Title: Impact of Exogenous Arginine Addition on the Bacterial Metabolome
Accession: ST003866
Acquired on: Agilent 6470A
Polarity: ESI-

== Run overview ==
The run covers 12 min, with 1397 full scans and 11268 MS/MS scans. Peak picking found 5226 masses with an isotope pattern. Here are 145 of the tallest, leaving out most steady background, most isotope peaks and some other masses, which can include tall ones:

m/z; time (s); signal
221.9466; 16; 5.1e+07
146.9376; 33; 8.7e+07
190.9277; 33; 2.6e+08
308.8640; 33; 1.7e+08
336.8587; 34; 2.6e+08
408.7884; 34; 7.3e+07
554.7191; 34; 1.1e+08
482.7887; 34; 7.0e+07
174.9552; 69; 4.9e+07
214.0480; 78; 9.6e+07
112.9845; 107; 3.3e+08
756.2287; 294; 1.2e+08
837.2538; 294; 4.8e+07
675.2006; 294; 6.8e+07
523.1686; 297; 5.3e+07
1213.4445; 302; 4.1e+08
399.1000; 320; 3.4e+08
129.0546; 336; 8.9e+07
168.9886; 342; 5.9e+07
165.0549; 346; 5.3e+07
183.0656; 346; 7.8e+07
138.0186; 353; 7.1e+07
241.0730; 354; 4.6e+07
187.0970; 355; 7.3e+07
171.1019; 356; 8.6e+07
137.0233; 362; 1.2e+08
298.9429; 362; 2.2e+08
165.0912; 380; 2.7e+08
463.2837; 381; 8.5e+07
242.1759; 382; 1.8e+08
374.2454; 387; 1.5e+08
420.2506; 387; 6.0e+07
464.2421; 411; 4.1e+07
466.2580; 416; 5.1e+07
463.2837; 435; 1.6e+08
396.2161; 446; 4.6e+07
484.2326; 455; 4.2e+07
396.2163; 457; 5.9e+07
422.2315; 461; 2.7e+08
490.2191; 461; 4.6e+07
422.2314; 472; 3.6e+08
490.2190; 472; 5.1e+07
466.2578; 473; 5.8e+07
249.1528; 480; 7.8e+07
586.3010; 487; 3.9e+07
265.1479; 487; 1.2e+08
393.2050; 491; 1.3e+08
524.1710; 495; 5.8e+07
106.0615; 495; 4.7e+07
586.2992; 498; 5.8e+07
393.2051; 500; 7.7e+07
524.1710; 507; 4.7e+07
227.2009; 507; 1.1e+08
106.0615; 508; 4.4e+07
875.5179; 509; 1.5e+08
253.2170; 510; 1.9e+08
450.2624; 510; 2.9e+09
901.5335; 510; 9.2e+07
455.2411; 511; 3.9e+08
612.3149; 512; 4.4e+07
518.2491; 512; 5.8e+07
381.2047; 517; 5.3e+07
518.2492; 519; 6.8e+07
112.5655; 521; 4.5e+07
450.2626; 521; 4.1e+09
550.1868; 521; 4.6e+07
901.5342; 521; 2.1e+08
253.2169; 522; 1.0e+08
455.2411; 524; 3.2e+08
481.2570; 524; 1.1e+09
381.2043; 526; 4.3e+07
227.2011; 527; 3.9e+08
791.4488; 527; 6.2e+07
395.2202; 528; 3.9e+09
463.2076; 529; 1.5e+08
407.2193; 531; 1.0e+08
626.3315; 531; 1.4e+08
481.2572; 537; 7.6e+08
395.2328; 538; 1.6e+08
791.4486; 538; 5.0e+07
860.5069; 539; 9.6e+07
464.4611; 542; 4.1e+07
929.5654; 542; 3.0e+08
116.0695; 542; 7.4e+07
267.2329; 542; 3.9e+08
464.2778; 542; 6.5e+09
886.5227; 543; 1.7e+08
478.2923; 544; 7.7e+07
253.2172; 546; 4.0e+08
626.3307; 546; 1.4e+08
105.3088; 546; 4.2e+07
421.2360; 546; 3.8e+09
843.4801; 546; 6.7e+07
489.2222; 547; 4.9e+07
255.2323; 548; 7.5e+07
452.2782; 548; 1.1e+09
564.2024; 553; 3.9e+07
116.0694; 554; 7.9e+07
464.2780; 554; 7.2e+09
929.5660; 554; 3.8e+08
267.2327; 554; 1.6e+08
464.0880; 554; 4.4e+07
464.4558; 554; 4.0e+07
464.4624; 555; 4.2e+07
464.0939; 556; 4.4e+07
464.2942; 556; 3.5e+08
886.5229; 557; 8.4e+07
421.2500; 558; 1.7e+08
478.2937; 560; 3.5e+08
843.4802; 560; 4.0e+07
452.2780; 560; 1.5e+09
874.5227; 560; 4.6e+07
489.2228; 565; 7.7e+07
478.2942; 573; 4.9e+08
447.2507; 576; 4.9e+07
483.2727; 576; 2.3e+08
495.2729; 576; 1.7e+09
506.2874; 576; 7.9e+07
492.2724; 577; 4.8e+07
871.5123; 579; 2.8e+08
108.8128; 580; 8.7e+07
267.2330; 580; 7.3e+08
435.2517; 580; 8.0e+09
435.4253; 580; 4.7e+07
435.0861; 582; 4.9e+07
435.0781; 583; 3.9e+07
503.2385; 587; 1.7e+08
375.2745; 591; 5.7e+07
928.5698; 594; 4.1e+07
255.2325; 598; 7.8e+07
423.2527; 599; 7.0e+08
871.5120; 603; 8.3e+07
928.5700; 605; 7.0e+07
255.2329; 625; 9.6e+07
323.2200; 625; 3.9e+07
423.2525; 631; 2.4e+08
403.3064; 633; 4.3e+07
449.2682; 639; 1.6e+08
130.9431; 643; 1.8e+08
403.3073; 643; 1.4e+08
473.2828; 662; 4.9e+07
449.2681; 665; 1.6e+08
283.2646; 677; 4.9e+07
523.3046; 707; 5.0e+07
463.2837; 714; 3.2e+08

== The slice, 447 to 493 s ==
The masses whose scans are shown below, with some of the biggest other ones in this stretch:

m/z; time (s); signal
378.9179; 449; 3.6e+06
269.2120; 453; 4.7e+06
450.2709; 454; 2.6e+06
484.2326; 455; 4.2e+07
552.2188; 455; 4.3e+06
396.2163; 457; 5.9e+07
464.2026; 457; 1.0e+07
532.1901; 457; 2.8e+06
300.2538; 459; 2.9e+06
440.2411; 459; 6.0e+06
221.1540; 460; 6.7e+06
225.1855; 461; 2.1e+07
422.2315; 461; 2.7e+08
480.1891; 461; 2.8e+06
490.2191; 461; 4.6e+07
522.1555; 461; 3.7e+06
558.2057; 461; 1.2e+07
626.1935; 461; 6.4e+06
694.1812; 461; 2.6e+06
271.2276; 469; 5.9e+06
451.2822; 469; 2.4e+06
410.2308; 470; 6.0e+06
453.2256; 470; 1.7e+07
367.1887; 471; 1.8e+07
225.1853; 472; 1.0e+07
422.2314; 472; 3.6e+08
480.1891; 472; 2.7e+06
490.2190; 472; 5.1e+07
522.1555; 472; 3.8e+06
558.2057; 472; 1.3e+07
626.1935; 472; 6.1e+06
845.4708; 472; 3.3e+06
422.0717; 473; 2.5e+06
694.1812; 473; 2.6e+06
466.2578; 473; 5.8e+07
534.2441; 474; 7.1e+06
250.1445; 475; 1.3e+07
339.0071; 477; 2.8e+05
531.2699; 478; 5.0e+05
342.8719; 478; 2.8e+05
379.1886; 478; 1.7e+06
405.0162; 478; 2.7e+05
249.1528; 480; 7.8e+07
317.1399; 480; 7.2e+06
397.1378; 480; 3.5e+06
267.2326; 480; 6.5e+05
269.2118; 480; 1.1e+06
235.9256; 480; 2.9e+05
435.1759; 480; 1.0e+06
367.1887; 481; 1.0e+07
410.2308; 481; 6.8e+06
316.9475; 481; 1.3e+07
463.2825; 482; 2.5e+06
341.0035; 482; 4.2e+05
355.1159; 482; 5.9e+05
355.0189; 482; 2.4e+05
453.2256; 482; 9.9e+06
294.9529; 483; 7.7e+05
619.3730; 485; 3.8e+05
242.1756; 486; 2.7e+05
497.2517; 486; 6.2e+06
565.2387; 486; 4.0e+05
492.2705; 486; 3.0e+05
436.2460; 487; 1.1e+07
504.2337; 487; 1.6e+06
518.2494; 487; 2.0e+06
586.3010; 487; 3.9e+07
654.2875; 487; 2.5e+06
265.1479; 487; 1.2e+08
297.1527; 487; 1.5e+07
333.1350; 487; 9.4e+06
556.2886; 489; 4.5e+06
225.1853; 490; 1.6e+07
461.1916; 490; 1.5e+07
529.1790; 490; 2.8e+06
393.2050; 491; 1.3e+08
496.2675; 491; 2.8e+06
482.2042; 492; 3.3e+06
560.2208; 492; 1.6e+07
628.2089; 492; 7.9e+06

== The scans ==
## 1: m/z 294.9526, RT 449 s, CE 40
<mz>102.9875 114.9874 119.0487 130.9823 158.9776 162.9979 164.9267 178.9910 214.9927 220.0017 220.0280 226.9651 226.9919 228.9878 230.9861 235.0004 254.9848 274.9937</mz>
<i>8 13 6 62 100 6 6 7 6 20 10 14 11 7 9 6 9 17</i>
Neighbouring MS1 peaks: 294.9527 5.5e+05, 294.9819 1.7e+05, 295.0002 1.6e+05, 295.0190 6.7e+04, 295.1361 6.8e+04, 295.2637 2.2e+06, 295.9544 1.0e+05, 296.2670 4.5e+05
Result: Likely inorganic or metal-containing ion. (p = 0.80) The spectrum may be mixed.

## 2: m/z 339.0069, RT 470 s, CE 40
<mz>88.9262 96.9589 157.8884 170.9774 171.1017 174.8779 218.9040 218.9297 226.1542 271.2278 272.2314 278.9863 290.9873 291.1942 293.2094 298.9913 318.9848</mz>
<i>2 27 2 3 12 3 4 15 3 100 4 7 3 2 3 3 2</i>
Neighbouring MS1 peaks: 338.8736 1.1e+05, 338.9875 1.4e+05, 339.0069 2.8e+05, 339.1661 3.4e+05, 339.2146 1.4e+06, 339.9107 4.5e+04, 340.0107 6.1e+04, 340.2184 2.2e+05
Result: Likely inorganic or metal-containing ion. This scan alone may not settle the call. (p = 0.78) The spectrum may be mixed.

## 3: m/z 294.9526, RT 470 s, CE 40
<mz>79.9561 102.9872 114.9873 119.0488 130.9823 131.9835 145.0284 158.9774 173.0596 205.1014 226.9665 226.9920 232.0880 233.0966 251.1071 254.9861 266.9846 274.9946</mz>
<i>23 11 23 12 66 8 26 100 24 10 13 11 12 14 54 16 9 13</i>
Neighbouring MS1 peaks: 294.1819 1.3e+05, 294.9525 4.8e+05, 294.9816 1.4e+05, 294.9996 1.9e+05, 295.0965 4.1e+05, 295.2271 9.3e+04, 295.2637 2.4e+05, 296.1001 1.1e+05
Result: Likely inorganic or metal-containing ion. This scan alone may not settle the call. (p = 0.78) The spectrum may be mixed.

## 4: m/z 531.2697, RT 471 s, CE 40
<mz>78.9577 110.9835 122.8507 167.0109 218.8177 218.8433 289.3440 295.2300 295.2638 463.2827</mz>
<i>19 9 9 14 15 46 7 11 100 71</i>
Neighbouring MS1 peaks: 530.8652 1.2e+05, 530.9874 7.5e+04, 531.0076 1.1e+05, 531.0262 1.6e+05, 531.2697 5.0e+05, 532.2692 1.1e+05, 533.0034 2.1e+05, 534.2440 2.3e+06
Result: Tentative composition C24H45NaO9P-. (p = 0.84). Likely class: Glycerophospholipids. This ion alone may not settle the call.
Fragment ions:
- 463.2827 = C23H44O7P- (CHNaO2 lost)
- 295.2638 = C19H35O2-
- 78.9577 = O3P-

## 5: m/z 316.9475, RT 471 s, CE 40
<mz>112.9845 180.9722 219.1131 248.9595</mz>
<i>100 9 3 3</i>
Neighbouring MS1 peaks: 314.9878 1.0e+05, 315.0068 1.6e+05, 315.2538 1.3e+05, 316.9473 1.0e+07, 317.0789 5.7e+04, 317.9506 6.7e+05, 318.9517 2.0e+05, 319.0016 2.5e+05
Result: Likely salt cluster ion: C5HO6F6Na2-. (p = 0.95)

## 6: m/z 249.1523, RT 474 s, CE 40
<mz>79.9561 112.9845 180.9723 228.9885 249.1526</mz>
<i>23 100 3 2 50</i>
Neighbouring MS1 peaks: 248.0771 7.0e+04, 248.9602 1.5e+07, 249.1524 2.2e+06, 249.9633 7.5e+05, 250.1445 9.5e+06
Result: Ion formula C12H25O3S-; adduct and structure open. Some main peaks are unassigned, so the spectrum may be mixed. The spectrum may be mixed.

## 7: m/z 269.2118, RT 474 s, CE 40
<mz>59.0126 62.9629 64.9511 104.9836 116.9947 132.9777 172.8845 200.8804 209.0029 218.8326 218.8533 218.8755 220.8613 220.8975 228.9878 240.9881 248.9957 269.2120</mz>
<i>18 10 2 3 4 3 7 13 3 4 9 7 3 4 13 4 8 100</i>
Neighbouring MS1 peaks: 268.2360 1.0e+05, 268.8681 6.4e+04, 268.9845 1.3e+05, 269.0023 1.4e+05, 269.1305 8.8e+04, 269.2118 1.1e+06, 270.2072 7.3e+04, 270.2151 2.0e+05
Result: Ion formula C16H29O3-; adduct and structure open. May be an in-source fragment.

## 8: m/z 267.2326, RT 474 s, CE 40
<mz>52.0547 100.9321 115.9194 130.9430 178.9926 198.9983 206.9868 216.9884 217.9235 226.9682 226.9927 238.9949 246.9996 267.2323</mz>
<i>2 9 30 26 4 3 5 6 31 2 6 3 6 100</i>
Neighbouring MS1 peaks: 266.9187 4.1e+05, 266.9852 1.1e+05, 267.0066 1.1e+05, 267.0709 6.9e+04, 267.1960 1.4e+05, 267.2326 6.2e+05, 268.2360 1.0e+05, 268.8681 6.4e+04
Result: Ion formula C17H31O2-; adduct and structure open. May be an in-source fragment. The spectrum may be mixed.

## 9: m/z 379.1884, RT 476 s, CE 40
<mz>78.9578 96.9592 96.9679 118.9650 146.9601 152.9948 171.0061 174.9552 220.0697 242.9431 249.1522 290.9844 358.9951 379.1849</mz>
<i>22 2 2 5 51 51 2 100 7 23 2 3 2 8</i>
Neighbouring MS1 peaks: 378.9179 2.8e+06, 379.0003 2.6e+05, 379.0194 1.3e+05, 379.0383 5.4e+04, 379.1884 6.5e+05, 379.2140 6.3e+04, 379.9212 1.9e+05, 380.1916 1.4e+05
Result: Ion formula C17H32O7P-; adduct and structure open. Some main peaks are unassigned, so the spectrum may be mixed. The spectrum may be mixed.

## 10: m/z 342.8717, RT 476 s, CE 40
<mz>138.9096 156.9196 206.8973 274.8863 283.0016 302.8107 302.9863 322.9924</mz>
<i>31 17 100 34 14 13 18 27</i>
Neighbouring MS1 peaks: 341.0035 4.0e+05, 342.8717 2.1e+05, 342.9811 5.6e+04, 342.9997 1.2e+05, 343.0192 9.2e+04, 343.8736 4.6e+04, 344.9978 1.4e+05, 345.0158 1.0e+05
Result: Likely inorganic or metal-containing ion. (p = 0.80) The spectrum may be mixed.

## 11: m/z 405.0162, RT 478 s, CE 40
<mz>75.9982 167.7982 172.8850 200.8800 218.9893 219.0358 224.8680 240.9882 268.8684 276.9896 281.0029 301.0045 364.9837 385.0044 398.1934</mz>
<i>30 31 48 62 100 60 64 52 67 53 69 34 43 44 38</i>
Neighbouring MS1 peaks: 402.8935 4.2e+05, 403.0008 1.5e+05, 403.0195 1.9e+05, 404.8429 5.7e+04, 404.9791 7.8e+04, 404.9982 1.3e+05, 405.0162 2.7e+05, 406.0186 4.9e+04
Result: Likely inorganic or metal-containing ion. This scan alone may not settle the call. (p = 0.78)

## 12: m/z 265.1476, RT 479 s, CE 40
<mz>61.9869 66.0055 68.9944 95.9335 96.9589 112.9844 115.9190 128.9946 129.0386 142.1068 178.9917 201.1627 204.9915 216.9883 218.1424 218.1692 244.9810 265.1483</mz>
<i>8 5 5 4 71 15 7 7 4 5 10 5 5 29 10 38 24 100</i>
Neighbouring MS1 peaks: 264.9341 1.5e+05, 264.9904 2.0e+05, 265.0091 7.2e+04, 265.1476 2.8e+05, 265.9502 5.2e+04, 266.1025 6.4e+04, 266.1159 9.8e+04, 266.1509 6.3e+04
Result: Tentative composition C12H25O4S-. This scan alone may not settle the call. The spectrum may be mixed.

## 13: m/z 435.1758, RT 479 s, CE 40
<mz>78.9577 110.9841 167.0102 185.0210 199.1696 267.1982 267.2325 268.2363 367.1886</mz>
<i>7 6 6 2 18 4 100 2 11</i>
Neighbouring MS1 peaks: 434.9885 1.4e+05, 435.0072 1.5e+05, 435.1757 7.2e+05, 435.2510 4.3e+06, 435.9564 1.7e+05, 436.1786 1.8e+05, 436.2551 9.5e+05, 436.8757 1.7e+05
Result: Tentative composition C17H33NaO9P-. This ion alone may not settle the call. The spectrum may be mixed.

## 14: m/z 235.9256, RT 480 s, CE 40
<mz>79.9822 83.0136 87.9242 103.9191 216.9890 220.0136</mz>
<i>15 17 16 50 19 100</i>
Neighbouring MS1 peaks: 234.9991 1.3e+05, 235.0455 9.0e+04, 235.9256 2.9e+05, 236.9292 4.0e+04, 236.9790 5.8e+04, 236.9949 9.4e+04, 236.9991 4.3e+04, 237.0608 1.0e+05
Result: Likely inorganic or metal-containing ion. This scan alone may not settle the call. (p = 0.78)

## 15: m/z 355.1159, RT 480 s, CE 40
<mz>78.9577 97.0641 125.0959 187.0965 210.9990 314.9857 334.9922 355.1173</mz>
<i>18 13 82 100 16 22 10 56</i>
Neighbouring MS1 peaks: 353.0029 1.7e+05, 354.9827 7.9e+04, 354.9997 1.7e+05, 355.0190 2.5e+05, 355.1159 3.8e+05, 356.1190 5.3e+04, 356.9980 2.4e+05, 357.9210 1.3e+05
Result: Candidate ion formulas, none certain: C13H24O9P-, score 0.86. Assuming C13H24O9P-: fragment formulas: 210.9990 C5H8O7P-, 187.0965 C9H15O4-, 125.0959 C8H13O-, 78.9577 O3P-. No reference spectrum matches. The spectrum may be mixed.

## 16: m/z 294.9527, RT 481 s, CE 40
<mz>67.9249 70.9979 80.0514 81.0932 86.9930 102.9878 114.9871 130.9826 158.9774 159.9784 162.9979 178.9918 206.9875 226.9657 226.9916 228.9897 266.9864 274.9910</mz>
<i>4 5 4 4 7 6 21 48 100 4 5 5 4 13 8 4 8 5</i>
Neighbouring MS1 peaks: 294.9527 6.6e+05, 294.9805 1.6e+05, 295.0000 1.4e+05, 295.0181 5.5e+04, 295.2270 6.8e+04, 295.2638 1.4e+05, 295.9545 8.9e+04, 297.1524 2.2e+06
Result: Likely inorganic or metal-containing ion. (p = 0.80)

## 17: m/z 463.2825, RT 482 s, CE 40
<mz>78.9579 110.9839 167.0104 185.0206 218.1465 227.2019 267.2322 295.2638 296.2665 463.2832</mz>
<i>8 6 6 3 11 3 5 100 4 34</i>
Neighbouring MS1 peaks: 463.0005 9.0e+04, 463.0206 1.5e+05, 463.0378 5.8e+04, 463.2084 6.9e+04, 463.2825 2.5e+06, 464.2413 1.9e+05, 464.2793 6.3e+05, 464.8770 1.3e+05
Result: C23H44O7P-; most likely C23H45O7P as [M-H]-. No structure assigned. (p = 0.93). Likely class: Glycerophospholipids.
Fragment ions:
- 463.2832 = C23H44O7P- (precursor)
- 295.2638 = C19H35O2-
- 267.2322 = C17H31O2-
- 167.0104 = C4H8O5P-
- 110.9839 = CH4O4P-
- 78.9579 = O3P-

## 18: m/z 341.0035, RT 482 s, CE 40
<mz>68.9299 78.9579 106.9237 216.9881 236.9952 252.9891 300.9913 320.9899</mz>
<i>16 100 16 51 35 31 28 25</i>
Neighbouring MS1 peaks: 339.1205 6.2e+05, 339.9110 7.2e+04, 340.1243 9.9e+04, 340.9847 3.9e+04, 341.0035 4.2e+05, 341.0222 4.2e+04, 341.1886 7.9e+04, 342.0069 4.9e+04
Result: No formula scored well. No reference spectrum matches.

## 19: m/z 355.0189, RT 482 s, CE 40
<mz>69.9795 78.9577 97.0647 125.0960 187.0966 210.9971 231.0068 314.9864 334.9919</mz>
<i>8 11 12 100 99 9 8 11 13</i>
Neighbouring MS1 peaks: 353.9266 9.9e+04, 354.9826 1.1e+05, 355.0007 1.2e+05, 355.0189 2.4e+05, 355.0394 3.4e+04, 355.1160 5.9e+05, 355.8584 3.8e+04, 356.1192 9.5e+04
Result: Candidate ion formulas, none certain: C10H16N2O6PS2-, score 0.41. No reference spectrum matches. The spectrum may be mixed.

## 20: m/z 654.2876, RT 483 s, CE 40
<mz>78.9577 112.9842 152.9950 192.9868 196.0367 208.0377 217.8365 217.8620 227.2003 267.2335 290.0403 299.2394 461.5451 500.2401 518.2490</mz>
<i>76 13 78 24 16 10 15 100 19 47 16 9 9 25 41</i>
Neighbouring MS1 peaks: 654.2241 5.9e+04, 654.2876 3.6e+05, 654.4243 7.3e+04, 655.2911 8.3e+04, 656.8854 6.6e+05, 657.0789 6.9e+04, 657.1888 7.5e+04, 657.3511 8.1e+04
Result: Tentative composition C26H48F3NO12P-. This ion alone may not settle the call. (p = 0.75).
Fragment ions:
- 299.2394 = C18H32FO2-
- 267.2335 = C17H31O2-
- 227.2003 = C14H27O2-
- 78.9577 = O3P-

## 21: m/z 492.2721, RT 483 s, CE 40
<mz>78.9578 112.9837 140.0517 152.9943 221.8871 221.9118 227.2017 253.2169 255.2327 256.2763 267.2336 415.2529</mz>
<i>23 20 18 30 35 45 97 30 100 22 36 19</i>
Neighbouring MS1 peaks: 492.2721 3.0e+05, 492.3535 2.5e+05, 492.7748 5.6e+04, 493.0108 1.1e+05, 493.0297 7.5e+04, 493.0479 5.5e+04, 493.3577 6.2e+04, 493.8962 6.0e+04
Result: Tentative composition C23H43NO8P-. This spectrum alone may not be enough to confirm it. (p = 0.77) The spectrum may be mixed.
Fragment ions:
- 267.2336 = C17H31O2-
- 255.2327 = C16H31O2-
- 253.2169 = C16H29O2-
- 227.2017 = C14H27O2-
- 152.9943 = C3H6O5P-
- 78.9578 = O3P-

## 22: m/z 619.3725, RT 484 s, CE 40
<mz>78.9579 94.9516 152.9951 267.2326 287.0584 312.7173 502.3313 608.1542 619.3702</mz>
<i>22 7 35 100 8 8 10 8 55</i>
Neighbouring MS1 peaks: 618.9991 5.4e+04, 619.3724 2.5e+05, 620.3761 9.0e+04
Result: Candidate ion formulas, none certain: C28H61O10P2-, score 0.30. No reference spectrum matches.

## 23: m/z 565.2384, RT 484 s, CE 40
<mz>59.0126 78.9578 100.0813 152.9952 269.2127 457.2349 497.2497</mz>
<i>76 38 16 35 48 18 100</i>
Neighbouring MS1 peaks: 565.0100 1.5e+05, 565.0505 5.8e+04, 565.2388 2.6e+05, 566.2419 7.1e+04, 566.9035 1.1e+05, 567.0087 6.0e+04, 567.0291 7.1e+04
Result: Tentative composition C23H43NaO12P-. This ion alone may not settle the call. (p = 0.73).
Fragment ions:
- 457.2349 = C21H39NaO7P-
- 269.2127 = C16H29O3-
- 78.9578 = O3P-
- 59.0126 = C2H3O2-

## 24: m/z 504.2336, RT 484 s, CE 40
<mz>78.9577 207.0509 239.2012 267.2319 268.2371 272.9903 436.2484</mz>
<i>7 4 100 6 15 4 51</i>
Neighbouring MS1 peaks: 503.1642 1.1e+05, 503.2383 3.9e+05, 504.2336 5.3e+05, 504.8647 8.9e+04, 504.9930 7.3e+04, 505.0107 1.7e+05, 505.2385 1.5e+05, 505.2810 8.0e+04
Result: Tentative composition C21H40NNaO9P-. This ion alone may not settle the call. (p = 0.81).
Fragment ions:
- 267.2319 = C17H31O2-
- 239.2012 = C15H27O2-
- 78.9577 = O3P-

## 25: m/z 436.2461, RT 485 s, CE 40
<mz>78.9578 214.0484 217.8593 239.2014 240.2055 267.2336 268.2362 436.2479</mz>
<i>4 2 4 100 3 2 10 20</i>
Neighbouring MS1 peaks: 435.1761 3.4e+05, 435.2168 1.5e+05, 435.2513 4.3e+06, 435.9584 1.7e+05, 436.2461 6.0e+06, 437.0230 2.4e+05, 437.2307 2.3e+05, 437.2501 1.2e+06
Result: lysophosphatidylethanolamine; LPE 15:1; C20H40NO7P; [M-H]-.
Fragment ions:
- 436.2479 = C20H39NO7P- (precursor)
- 239.2014 = C15H27O2-
- 78.9578 = O3P-

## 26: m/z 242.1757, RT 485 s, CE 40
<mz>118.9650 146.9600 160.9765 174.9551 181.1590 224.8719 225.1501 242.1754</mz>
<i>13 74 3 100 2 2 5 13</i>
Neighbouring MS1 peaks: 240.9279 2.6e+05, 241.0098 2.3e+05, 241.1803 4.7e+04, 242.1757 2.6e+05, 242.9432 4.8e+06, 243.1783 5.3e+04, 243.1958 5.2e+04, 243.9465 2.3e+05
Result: C13H24NO3-; most likely C13H25NO3 as [M-H]-. No structure assigned. Some main peaks are unassigned, so the spectrum may be mixed.

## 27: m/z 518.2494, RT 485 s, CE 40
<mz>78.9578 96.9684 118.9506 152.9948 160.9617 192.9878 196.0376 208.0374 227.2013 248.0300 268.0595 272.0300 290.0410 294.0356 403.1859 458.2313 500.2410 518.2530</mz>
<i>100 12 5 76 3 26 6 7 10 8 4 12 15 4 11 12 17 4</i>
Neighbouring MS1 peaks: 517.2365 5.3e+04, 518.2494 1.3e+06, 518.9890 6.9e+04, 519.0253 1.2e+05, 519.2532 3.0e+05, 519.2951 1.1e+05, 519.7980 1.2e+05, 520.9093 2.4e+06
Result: Comes out with scan 25, and the two masses fit one molecule, C20H40NO7P, as [M-H]- there and [M-H+CH3COONa]- here. From this scan alone: A weak lead: LPS 16:0, C22H44NO9P, [M+Na-2H]-. This ion alone may not settle the call. (p = 0.65).
Fragment ions:
- 518.2530 = C22H42NNaO9P- (precursor)
- 458.2313 = C22H37NO7P-
- 290.0410 = C8H14NNaO7P-
- 227.2013 = C14H27O2-
- 192.9878 = C3H7NaO6P-
- 96.9684 = H2O4P-
- 78.9578 = O3P-

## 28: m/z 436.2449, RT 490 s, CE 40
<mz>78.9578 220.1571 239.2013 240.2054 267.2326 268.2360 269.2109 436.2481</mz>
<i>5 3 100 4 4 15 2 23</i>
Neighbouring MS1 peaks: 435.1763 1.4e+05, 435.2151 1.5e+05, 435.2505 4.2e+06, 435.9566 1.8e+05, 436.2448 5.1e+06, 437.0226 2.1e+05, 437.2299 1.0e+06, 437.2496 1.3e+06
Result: Level 3: LPE 15:1 | C20H40NO7P | [M-H]-. Double-bond position and branching are not determined.
Fragment ions:
- 436.2481 = C20H39NO7P- (precursor)
- 239.2013 = C15H27O2-
- 78.9578 = O3P-

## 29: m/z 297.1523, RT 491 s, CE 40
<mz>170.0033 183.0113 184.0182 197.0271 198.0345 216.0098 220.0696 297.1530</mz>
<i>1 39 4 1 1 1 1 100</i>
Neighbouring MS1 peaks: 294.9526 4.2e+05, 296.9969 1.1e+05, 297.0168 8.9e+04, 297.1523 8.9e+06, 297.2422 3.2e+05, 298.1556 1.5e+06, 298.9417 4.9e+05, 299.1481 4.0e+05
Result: Ion formula C16H25O3S-; adduct and structure open. (p = 1.00). Likely class: Benzene and substituted derivatives.
Fragment ions:
- 297.1530 = C16H25O3S- (precursor)
- 183.0113 = C8H7O3S-

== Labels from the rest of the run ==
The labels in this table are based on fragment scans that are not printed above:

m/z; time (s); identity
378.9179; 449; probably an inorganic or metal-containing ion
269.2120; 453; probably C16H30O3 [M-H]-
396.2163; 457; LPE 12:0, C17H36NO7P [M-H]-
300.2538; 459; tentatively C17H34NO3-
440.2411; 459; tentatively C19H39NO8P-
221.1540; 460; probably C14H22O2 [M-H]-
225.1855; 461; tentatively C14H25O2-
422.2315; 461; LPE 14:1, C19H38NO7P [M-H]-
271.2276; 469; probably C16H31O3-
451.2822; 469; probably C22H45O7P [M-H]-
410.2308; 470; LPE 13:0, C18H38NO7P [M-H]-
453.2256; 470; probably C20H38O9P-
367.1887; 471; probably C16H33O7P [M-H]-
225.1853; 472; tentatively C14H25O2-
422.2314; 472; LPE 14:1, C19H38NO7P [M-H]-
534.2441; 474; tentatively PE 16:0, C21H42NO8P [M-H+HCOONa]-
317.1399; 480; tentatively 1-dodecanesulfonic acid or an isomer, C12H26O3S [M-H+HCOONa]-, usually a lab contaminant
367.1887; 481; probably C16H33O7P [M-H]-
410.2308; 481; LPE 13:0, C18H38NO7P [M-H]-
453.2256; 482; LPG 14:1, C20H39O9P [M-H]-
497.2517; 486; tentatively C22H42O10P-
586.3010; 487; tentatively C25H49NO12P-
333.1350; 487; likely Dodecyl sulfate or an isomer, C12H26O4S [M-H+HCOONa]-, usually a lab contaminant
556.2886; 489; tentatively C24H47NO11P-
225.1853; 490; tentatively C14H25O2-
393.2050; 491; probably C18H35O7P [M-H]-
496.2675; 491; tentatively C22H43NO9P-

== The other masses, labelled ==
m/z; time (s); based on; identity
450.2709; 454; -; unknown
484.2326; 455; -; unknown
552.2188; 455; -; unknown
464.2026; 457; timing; probably [M-H+HCOONa]- of the molecule that gives 396.2163 (LPE 12:0)
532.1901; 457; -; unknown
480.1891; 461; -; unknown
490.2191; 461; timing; probably [M-H+HCOONa]- of the molecule that gives 422.2315 (LPE 14:1)
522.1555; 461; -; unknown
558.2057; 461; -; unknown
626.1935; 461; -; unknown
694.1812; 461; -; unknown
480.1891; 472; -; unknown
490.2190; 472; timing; probably [M-H+HCOONa]- of the molecule that gives 422.2314 (LPE 14:1)
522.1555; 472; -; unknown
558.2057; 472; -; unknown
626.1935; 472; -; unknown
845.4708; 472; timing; probably [2M-H]- of the molecule that gives 422.2314 (LPE 14:1)
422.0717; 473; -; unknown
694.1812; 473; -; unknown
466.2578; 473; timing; probably [M-H]- of the molecule that gives 534.2441 (tentatively PE 16:0)
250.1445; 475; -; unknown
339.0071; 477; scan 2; probably an inorganic or metal-containing ion
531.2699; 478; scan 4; tentatively C24H45NaO9P-
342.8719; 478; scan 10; probably an inorganic or metal-containing ion
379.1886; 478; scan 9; probably C17H32O7P- (the spectrum may be mixed)
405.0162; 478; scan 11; probably an inorganic or metal-containing ion
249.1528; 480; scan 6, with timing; probably [M-H]- of the molecule that gives 317.1399 (tentatively 1-dodecanesulfonic acid or an isomer), usually a lab contaminant
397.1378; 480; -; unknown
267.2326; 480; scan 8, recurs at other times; probably C17H31O2- (the spectrum may be mixed) (perhaps background, or a peak's tail)
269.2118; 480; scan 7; probably C16H29O3-
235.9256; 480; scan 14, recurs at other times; probably an inorganic or metal-containing ion (perhaps background, or a peak's tail)
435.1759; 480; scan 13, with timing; probably [M-H+HCOONa]- of the molecule that gives 367.1887 (C16H33O7P)
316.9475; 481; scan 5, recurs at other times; probably a salt cluster ion (perhaps background, or a peak's tail)
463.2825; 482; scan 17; probably C23H45O7P [M-H]-
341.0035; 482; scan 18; unknown
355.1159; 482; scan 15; unknown
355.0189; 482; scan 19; unknown
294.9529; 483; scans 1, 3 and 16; probably an inorganic or metal-containing ion
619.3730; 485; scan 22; unknown
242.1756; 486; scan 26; probably C13H25NO3 [M-H]- (the spectrum may be mixed)
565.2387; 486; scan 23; tentatively C23H43NaO12P-
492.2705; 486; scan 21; tentatively C23H43NO8P- (the spectrum may be mixed)
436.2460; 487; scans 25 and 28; LPE 15:1, C20H40NO7P [M-H]-
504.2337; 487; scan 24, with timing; probably [M-H+HCOONa]- of the molecule that gives 436.2460 (LPE 15:1)
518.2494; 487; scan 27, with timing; tentatively LPS 16:0, C22H44NO9P [M+Na-2H]-, though it may just be [M-H+CH3COONa]- of the molecule that gives 436.2460 (LPE 15:1)
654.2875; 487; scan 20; tentatively C26H48F3NO12P-
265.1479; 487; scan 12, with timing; probably [M-H]- of the molecule that gives 333.1350 (likely Dodecyl sulfate or an isomer), usually a lab contaminant
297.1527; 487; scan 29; C16H25O3S-
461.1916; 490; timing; probably [M-H+HCOONa]- of the molecule that gives 393.2050 (C18H35O7P)
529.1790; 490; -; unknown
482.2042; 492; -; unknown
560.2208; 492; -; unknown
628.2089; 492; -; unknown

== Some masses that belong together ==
- At 457 s, 2 masses probably come from one molecule, LPE 12:0 (C17H36NO7P): 396.2163 [M-H]- and 464.2026 [M-H+HCOONa]-.
- At 461 s, 2 masses probably come from one molecule, LPE 14:1 (C19H38NO7P): 422.2315 [M-H]- and 490.2191 [M-H+HCOONa]-.
- At 472 s, 3 masses probably come from one molecule, LPE 14:1 (C19H38NO7P): 422.2314 [M-H]-, 490.2190 [M-H+HCOONa]- and 845.4708 [2M-H]-.
- At 474 s, 2 masses probably come from one molecule, tentatively PE 16:0 (C21H42NO8P): 534.2441 [M-H+HCOONa]- and 466.2578 [M-H]-.
- At 480 s, 2 masses probably come from one molecule, tentatively 1-dodecanesulfonic acid or an isomer (C12H26O3S), usually a lab contaminant: 317.1399 [M-H+HCOONa]- and 249.1528 [M-H]-.
- At 481 s, 2 masses probably come from one molecule, C16H33O7P: 367.1887 [M-H]- and 435.1759 [M-H+HCOONa]-.
- At 487 s, 2 masses probably come from one molecule, LPE 15:1 (C20H40NO7P): 436.2460 [M-H]- and 504.2337 [M-H+HCOONa]-.
- At 487 s, 2 masses probably come from one molecule, likely Dodecyl sulfate or an isomer (C12H26O4S), usually a lab contaminant: 333.1350 [M-H+HCOONa]- and 265.1479 [M-H]-.
- At 491 s, 2 masses probably come from one molecule, C18H35O7P: 393.2050 [M-H]- and 461.1916 [M-H+HCOONa]-.